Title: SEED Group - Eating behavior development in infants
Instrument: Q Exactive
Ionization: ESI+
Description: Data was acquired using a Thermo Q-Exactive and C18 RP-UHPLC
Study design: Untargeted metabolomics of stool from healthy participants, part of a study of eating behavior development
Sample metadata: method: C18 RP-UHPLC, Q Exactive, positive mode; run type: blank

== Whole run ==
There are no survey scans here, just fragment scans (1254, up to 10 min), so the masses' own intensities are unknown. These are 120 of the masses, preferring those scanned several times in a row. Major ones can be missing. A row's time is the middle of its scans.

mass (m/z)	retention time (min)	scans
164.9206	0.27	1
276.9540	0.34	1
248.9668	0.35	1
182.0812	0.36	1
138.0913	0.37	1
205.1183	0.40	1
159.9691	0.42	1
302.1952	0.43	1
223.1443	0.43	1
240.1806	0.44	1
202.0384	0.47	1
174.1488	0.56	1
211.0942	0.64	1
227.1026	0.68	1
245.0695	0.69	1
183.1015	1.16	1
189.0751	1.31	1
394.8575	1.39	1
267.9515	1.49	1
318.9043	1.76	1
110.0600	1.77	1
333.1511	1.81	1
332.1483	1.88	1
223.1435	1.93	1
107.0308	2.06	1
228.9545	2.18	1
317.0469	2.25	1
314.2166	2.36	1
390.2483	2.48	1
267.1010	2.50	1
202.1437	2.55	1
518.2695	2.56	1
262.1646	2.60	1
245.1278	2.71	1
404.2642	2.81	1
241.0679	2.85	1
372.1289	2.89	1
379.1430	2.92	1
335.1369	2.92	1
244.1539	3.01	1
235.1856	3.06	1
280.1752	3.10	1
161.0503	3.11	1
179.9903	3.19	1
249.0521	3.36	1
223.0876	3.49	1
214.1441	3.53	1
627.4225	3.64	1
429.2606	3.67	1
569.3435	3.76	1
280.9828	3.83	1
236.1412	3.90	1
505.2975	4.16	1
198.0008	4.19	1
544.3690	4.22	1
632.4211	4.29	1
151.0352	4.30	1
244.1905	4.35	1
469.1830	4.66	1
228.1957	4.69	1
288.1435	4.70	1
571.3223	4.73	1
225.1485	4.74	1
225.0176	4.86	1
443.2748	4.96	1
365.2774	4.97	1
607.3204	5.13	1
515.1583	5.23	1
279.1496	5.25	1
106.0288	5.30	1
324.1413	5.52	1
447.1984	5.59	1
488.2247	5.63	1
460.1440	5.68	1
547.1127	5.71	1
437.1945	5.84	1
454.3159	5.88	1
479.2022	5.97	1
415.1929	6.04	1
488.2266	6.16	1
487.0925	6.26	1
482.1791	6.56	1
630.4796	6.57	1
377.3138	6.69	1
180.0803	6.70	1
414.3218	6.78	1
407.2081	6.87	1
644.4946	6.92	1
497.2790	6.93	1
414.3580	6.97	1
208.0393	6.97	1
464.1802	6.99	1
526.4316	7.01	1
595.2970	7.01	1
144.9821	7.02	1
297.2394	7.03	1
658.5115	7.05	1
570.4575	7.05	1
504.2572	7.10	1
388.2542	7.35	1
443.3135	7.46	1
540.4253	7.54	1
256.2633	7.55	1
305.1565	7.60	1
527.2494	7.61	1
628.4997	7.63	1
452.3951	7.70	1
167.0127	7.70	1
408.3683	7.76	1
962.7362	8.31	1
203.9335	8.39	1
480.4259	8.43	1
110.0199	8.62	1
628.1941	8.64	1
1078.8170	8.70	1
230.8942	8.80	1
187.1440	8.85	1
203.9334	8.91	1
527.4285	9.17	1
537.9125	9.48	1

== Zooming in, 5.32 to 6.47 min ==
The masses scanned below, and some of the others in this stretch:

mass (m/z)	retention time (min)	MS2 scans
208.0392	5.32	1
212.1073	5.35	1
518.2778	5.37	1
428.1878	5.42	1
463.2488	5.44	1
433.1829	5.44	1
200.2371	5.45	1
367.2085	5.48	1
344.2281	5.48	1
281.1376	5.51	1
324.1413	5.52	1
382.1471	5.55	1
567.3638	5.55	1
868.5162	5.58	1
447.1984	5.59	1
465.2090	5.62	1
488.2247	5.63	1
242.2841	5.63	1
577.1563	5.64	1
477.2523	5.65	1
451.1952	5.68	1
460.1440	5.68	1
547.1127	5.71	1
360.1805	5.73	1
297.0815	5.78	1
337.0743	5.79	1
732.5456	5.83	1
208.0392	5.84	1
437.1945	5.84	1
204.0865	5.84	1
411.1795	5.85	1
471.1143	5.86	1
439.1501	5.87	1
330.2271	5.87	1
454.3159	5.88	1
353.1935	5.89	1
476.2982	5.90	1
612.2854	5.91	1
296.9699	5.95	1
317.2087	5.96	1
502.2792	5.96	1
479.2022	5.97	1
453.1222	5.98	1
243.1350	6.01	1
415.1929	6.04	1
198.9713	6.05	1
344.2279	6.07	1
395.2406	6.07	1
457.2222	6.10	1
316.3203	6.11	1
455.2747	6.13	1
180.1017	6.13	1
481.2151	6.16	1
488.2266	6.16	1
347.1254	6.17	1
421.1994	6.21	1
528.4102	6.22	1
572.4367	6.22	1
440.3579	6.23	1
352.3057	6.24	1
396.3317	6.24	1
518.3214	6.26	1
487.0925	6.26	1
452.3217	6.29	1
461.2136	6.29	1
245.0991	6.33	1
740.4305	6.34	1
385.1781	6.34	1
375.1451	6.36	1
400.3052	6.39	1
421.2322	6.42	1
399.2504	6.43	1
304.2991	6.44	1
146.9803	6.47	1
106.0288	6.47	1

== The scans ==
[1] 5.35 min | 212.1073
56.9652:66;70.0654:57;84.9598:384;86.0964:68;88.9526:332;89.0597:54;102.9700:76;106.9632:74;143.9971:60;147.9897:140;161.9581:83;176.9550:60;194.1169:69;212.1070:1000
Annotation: By mass alone: 89.0597 C4H9O2+, 86.0964 C5H12N+.

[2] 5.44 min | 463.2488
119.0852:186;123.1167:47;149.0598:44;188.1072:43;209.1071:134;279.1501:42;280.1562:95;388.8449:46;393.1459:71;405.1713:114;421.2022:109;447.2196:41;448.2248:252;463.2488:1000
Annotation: Tentative composition C30H31N4O+. A better scan would help confirm this.
Peak formulas, by exact mass: 119.0852: C9H11+; 123.1167: C9H15+; 188.1072: C12H14NO+; 209.1071: C14H13N2+; 279.1501: C18H19N2O+; 280.1562: C18H20N2O+•; 405.1713: C26H21N4O+ (C4H10 lost); 421.2022: C27H25N4O+ (C3H6 lost); 447.2196: C29H27N4O+ (CH4 lost); 448.2248: C29H28N4O+•; 463.2488: precursor

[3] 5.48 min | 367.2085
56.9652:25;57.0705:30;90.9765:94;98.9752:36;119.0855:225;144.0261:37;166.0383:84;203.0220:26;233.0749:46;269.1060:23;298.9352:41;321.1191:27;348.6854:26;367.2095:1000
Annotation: Composition C18H32NaO6+; not identified further. A better scan would help confirm this.

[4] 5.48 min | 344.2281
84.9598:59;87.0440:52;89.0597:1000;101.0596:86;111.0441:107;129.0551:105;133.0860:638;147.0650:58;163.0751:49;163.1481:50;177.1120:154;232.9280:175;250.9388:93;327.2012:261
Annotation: heptaethylene glycol, OCCOCCOCCOCCOCCOCCOCCO; C14H30O8, [M+NH4]+. No standard was run. Class: Organooxygen compounds.
Possible structures for C14H30O8 [M+NH4]+ (probability): 0.91 heptaethylene glycol, OCCOCCOCCOCCOCCOCCOCCO; 0.09 other
Peak formulas, by exact mass: 87.0440: C4H7O2+; 89.0597: C4H9O2+ (piece *CCOCCO); 101.0596: C5H9O2+; 111.0441: C6H7O2+; 129.0551: C6H9O3+; 133.0860: C6H13O3+ (piece *CCOCCOCCO); 147.0650: C6H11O4+; 163.0751: C10H11O2+; 163.1481: C12H19+; 177.1120: C8H17O4+ (piece *CCOCCOCCOCCO); 327.2012: C14H31O8+ (NH3 lost)

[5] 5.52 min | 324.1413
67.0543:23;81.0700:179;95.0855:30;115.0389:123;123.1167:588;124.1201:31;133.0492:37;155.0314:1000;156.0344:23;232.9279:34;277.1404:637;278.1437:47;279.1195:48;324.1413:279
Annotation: Likely formula C14H23NO6 ([M+Na]+, ion C14H23NNaO6+).
Peak formulas, by exact mass: 81.0700: C6H9+; 115.0389: C5H7O3+; 123.1167: C9H15+; 155.0314: C5H8NaO4+; 279.1195: C13H20NaO5+ (CH3NO lost); 324.1413: precursor

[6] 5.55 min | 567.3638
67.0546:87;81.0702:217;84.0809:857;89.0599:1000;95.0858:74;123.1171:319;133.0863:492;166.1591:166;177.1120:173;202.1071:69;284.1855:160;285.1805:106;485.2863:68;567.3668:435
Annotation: Tentative composition C30H51N2O8+.
Peak formulas, by exact mass: 67.0546: C5H7+; 81.0702: C6H9+; 84.0809: C5H10N+; 95.0858: C7H11+; 123.1171: C9H15+; 166.1591: C11H20N+; 202.1071: C9H16NO4+; 284.1855: C15H26NO4+; 285.1805: C14H25N2O4+; 485.2863: C24H41N2O8+ (C6H10 lost); 567.3668: precursor

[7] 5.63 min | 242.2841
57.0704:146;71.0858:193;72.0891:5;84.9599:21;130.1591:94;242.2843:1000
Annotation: Composition C16H36N+; not identified further.
Peak formulas, by exact mass: 57.0704: C4H9+; 71.0858: C5H11+; 130.1591: C8H20N+; 242.2843: precursor

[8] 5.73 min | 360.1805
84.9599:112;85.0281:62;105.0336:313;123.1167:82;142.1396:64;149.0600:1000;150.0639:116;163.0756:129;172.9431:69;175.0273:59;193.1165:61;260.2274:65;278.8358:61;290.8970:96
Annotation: Tentative composition C20H26NO5+.
Peak formulas, by exact mass: 85.0281: C4H5O2+; 105.0336: C7H5O+; 123.1167: C9H15+; 149.0600: C9H9O2+; 163.0756: C10H11O2+

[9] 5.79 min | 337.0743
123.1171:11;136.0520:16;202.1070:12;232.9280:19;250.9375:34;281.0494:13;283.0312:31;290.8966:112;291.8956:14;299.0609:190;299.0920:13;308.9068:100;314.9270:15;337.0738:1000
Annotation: By mass alone: 123.1171 C9H15+.

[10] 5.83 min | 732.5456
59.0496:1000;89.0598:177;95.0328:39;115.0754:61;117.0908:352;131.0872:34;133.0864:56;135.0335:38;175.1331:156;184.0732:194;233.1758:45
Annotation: PPG (12), CC(O)COC(C)COC(C)COC(C)COC(C)COC(C)COC(C)COC(C)COC(C)COC(C)COC(C)COC(C)CO; C36H74O13, [M+NH4]+. No standard was run.
Possible structures for C36H74O13 [M+NH4]+ (probability): 0.92 PPG (12), CC(O)COC(C)COC(C)COC(C)COC(C)COC(C)COC(C)COC(C)COC(C)COC(C)COC(C)COC(C)CO; 0.08 other
Peak formulas, by exact mass: 59.0496: C3H7O+; 89.0598: C4H9O2+ (piece *COC(C)CO); 115.0754: C6H11O2+; 117.0908: C6H13O2+; 133.0864: C6H13O3+; 175.1331: C9H19O3+; 233.1758: C12H25O4+

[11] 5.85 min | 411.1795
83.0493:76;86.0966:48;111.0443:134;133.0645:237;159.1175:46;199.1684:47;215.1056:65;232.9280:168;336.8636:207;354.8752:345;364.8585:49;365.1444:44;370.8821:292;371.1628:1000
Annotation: By mass alone: 111.0443 C6H7O2+, 83.0493 C5H7O+.

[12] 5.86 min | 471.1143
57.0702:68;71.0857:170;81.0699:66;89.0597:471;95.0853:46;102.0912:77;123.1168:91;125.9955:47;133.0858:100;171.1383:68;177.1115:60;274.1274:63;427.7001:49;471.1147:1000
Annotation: Formula candidates: C21H19N4O9+ 0.18. By mass alone: 171.1383 C10H19O2+, 123.1168 C9H15+, 95.0853 C7H11+, 89.0597 C4H9O2+, 81.0699 C6H9+, 71.0857 C5H11+, 57.0702 C4H9+.

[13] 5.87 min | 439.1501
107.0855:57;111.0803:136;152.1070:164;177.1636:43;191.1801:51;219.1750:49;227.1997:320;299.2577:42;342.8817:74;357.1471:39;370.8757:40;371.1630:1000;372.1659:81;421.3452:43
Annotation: By mass alone: 152.1070 C9H14NO+, 107.0855 C8H11+.

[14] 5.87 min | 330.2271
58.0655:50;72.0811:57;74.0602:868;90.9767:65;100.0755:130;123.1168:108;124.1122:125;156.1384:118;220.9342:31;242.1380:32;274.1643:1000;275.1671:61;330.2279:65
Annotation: Likely formula C17H31NO5 ([M+H]+, ion C17H32NO5+).
Possible structures for C17H31NO5 [M+H]+ (probability): 0.16 CC(=O)CC(=O)OC1CC(C)(C)N(OCC(C)(C)O)C(C)(C)C1; 0.15 CC(C)(C)OC(=O)CCC(=O)OC1CC(C)(C)N(O)C(C)(C)C1 (in silico); 0.69 other
Peak formulas, by exact mass: 58.0655: C3H8N+; 72.0811: C4H10N+; 74.0602: C3H8NO+; 100.0755: C5H10NO+; 123.1168: C9H15+; 124.1122: C8H14N+; 156.1384: C9H18NO+; 274.1643: C13H24NO5+ (C4H8 lost); 330.2279: precursor

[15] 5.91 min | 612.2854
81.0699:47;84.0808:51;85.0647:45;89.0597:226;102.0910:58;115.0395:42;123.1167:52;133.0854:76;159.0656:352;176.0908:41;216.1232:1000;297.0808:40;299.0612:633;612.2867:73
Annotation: By mass alone: 123.1167 C9H15+, 89.0597 C4H9O2+, 84.0808 C5H10N+.

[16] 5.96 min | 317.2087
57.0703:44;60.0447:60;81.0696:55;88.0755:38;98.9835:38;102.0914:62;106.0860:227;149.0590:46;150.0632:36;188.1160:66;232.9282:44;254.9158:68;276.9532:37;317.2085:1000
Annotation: Composition C18H30NaO3+; not identified further. This ion alone may not settle the call.

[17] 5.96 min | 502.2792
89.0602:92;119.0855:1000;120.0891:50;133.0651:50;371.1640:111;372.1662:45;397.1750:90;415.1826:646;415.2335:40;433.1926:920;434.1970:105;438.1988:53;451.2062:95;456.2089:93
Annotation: By mass alone: 119.0855 C9H11+, 89.0602 C4H9O2+.

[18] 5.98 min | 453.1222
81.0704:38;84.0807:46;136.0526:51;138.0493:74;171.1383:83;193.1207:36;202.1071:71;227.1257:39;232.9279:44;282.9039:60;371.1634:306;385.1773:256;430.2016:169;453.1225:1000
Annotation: By mass alone: 171.1383 C10H19O2+, 84.0807 C5H10N+, 81.0704 C6H9+.

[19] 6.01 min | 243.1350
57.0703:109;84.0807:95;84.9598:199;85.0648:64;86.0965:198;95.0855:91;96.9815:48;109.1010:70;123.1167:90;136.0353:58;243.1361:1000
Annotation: By mass alone: 123.1167 C9H15+, 109.1010 C8H13+, 95.0855 C7H11+, 86.0965 C5H12N+, 85.0648 C5H9O+, 84.0807 C5H10N+, 57.0703 C4H9+.

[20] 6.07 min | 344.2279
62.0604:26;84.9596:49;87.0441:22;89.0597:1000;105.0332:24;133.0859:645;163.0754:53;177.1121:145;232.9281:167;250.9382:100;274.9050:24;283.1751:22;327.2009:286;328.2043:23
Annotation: heptaethylene glycol, OCCOCCOCCOCCOCCOCCOCCO; C14H30O8, [M+NH4]+. No standard was run.
Possible structures for C14H30O8 [M+NH4]+ (probability): 0.94 heptaethylene glycol, OCCOCCOCCOCCOCCOCCOCCO; 0.06 other
Peak formulas, by exact mass: 89.0597: C4H9O2+ (piece *CCOCCO); 133.0859: C6H13O3+ (piece *CCOCCOCCO); 163.0754: C10H11O2+; 177.1121: C8H17O4+ (piece *CCOCCOCCOCCO); 327.2009: C14H31O8+ (NH3 lost)

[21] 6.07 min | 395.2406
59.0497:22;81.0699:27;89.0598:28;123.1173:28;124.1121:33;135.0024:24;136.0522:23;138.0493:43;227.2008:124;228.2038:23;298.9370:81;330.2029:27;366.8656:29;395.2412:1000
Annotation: Composition C20H36NaO6+; not identified further. A better scan would help confirm this.

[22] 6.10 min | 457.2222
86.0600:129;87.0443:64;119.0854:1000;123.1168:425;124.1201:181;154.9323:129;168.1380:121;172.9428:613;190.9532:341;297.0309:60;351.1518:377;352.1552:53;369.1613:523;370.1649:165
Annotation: By mass alone: 123.1168 C9H15+, 119.0854 C9H11+, 87.0443 C4H7O2+, 86.0600 C4H8NO+.

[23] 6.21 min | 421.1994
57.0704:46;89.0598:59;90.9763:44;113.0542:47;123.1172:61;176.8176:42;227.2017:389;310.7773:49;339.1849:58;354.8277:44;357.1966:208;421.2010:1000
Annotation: Formula candidates: C18H33N2O7S+ 0.09. By mass alone: 123.1172 C9H15+, 89.0598 C4H9O2+, 57.0704 C4H9+.

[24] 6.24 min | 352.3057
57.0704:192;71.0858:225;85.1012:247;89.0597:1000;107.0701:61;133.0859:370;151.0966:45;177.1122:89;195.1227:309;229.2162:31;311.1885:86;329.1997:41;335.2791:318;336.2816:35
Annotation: Likely formula C18H38O5 ([M+NH4]+, ion C18H42NO5+). Class: Organooxygen compounds.
Possible structures for C18H38O5 [M+NH4]+ (probability): 0.37 2-[2-[2-(2-decoxyethoxy)ethoxy]ethoxy]ethanol, CCCCCCCCCCOCCOCCOCCOCCO; 0.05 2-[2-[2-[2-(8-methylnonoxy)ethoxy]ethoxy]ethoxy]ethanol, CC(C)CCCCCCCOCCOCCOCCOCCO; 0.58 other
Peak formulas, by exact mass: 57.0704: C4H9+; 71.0858: C5H11+; 85.1012: C6H13+; 107.0701: C4H11O3+; 151.0966: C6H15O4+; 195.1227: C8H19O5+; 335.2791: C18H39O5+ (NH3 lost)

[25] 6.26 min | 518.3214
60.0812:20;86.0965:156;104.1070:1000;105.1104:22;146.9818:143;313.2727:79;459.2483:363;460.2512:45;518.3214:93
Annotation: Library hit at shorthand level: LPC 16:0 | C24H50NO7P | [M+Na]+.
Peak formulas, by exact mass: 60.0812: C3H10N+; 86.0965: C5H12N+; 104.1070: C5H14NO+; 146.9818: C2H5NaO4P+; 313.2727: C19H37O3+; 459.2483: C21H41NaO7P+ (C3H9N lost); 518.3214: precursor

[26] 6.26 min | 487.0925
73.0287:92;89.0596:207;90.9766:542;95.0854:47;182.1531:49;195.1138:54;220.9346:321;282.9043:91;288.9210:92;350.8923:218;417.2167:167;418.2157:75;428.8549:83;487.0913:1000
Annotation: Reads as inorganic or metal-containing ion.

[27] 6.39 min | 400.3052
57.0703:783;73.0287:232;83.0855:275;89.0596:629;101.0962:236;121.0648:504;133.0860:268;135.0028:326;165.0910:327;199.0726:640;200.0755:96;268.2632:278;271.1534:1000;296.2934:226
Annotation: Composition C22H42NO5+; not identified further. Class: Benzene and substituted derivatives.
Peak formulas, by exact mass: 57.0703: C4H9+; 73.0287: C3H5O2+; 83.0855: C6H11+; 101.0962: C6H13O+; 121.0648: C8H9O+; 165.0910: C10H13O2+; 268.2632: C17H34NO+; 271.1534: C14H23O5+; 296.2934: C19H38NO+

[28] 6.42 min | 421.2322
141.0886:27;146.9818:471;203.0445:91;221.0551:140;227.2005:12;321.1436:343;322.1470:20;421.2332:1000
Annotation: Likely formula C18H39O7P ([M+Na]+, ion C18H39NaO7P+).
Peak formulas, by exact mass: 141.0886: C6H14NaO2+; 146.9818: C2H5NaO4P+; 203.0445: C6H13NaO4P+; 221.0551: C6H15NaO5P+; 321.1436: C12H27NaO6P+; 421.2332: precursor

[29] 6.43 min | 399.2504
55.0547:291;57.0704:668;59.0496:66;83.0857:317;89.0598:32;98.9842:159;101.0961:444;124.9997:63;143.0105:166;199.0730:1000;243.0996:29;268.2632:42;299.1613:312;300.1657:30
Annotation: Appears at about the same time as scan 28, and together they fit one molecule, C18H39O7P, as [M+Na]+ there and [M+H]+ here. Tentatively Tri(butoxyethyl)phosphate, CCCCOCCOP(=O)(OCCOCCCC)OCCOCCCC (C18H39O7P, [M+H]+). Class: Organic phosphoric acids and derivatives.
Possible structures for C18H39O7P [M+H]+ (probability): 0.58 Tri(butoxyethyl)phosphate, CCCCOCCOP(=O)(OCCOCCCC)OCCOCCCC; 0.42 other
Peak formulas, by exact mass: 55.0547: C4H7+; 57.0704: C4H9+; 59.0496: C3H7O+; 83.0857: C6H11+; 98.9842: H4O4P+; 101.0961: C6H13O+; 124.9997: C2H6O4P+; 143.0105: C2H8O5P+; 199.0730: C6H16O5P+; 299.1613: C12H28O6P+

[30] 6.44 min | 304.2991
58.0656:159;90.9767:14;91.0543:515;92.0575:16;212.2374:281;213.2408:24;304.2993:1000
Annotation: Benzododecinium, CCCCCCCCCCCC[N+](C)(C)Cc1ccccc1 or a close isomer (C21H38N, [M]+).
Peak formulas, by exact mass: 58.0656: C3H8N+; 91.0543: C7H7+; 212.2374: C14H30N+ (C7H8 lost); 304.2993: precursor

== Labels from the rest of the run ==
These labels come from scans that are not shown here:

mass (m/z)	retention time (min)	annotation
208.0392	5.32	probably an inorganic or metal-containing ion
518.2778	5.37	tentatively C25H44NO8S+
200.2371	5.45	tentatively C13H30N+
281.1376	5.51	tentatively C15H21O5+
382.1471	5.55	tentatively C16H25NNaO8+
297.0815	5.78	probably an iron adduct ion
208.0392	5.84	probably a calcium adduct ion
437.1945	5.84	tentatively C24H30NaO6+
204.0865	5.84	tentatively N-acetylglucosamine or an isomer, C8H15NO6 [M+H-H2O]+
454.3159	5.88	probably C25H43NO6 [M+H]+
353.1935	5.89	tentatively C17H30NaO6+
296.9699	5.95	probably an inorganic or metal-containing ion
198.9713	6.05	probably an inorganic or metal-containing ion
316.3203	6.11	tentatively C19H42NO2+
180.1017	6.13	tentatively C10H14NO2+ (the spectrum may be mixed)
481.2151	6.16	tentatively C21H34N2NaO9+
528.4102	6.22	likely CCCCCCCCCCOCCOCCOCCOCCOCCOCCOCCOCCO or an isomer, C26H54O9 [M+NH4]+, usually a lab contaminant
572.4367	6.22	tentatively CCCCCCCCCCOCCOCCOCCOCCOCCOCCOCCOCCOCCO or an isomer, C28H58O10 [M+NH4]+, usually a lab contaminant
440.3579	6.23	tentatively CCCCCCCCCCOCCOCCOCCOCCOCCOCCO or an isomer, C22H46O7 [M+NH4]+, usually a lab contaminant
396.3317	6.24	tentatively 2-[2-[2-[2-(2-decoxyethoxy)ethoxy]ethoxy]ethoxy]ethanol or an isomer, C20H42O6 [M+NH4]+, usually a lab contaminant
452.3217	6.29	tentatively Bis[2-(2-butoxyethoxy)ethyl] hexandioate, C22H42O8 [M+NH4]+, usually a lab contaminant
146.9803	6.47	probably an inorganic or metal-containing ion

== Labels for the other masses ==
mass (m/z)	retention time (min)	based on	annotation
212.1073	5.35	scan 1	unassigned
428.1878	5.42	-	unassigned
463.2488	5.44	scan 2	tentatively C30H31N4O+
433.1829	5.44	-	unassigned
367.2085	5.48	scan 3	probably C18H32NaO6+
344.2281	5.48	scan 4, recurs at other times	heptaethylene glycol, C14H30O8 [M+NH4]+, usually a lab contaminant (perhaps background, or a peak's tail)
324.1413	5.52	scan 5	probably C14H23NO6 [M+Na]+
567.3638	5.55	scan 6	tentatively C30H51N2O8+
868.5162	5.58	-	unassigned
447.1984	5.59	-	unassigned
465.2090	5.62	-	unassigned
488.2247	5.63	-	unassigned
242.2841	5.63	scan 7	C16H36N+
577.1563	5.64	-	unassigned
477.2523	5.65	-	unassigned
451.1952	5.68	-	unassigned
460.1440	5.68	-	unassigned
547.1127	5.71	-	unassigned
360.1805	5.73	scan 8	tentatively C20H26NO5+
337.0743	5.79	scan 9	unassigned
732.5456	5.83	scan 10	PPG (12), C36H74O13 [M+NH4]+, usually a lab contaminant
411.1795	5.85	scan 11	unassigned
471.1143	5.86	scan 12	unassigned
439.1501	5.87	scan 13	unassigned
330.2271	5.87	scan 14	probably C17H31NO5 [M+H]+
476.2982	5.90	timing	probably [M+Na]+ of the molecule that gives 454.3159 (C25H43NO6)
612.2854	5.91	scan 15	unassigned
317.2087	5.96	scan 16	probably C18H30NaO3+
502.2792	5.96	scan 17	unassigned
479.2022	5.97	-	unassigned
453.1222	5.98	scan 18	unassigned
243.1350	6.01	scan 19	unassigned
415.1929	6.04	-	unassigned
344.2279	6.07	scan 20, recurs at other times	heptaethylene glycol, C14H30O8 [M+NH4]+, usually a lab contaminant (perhaps background, or a peak's tail)
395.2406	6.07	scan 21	probably C20H36NaO6+
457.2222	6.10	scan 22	unassigned
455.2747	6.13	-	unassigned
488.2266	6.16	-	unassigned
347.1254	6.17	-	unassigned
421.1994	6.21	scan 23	unassigned
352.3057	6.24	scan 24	probably C18H38O5 [M+NH4]+, in a PEG-type series, so probably a contaminant
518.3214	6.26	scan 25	putatively LPC 16:0, C24H50NO7P [M+Na]+
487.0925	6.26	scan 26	probably an inorganic or metal-containing ion
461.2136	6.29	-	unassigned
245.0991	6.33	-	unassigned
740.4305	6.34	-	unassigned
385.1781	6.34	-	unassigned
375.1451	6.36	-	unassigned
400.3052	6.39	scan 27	C22H42NO5+
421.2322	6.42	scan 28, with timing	probably [M+Na]+ of the molecule that gives 399.2504 (tentatively Tri(butoxyethyl)phosphate), usually a lab contaminant
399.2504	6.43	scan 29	tentatively Tri(butoxyethyl)phosphate, C18H39O7P [M+H]+, usually a lab contaminant
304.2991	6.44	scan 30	Benzododecinium or an isomer, C21H38N [M]+, usually a lab contaminant
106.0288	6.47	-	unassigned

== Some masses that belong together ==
- At 5.88 min, 2 masses probably come from one molecule, C25H43NO6: 454.3159 [M+H]+ and 476.2982 [M+Na]+.
- At 6.43 min, 2 masses probably come from one molecule, tentatively Tri(butoxyethyl)phosphate (C18H39O7P), usually a lab contaminant: 399.2504 [M+H]+ and 421.2322 [M+Na]+.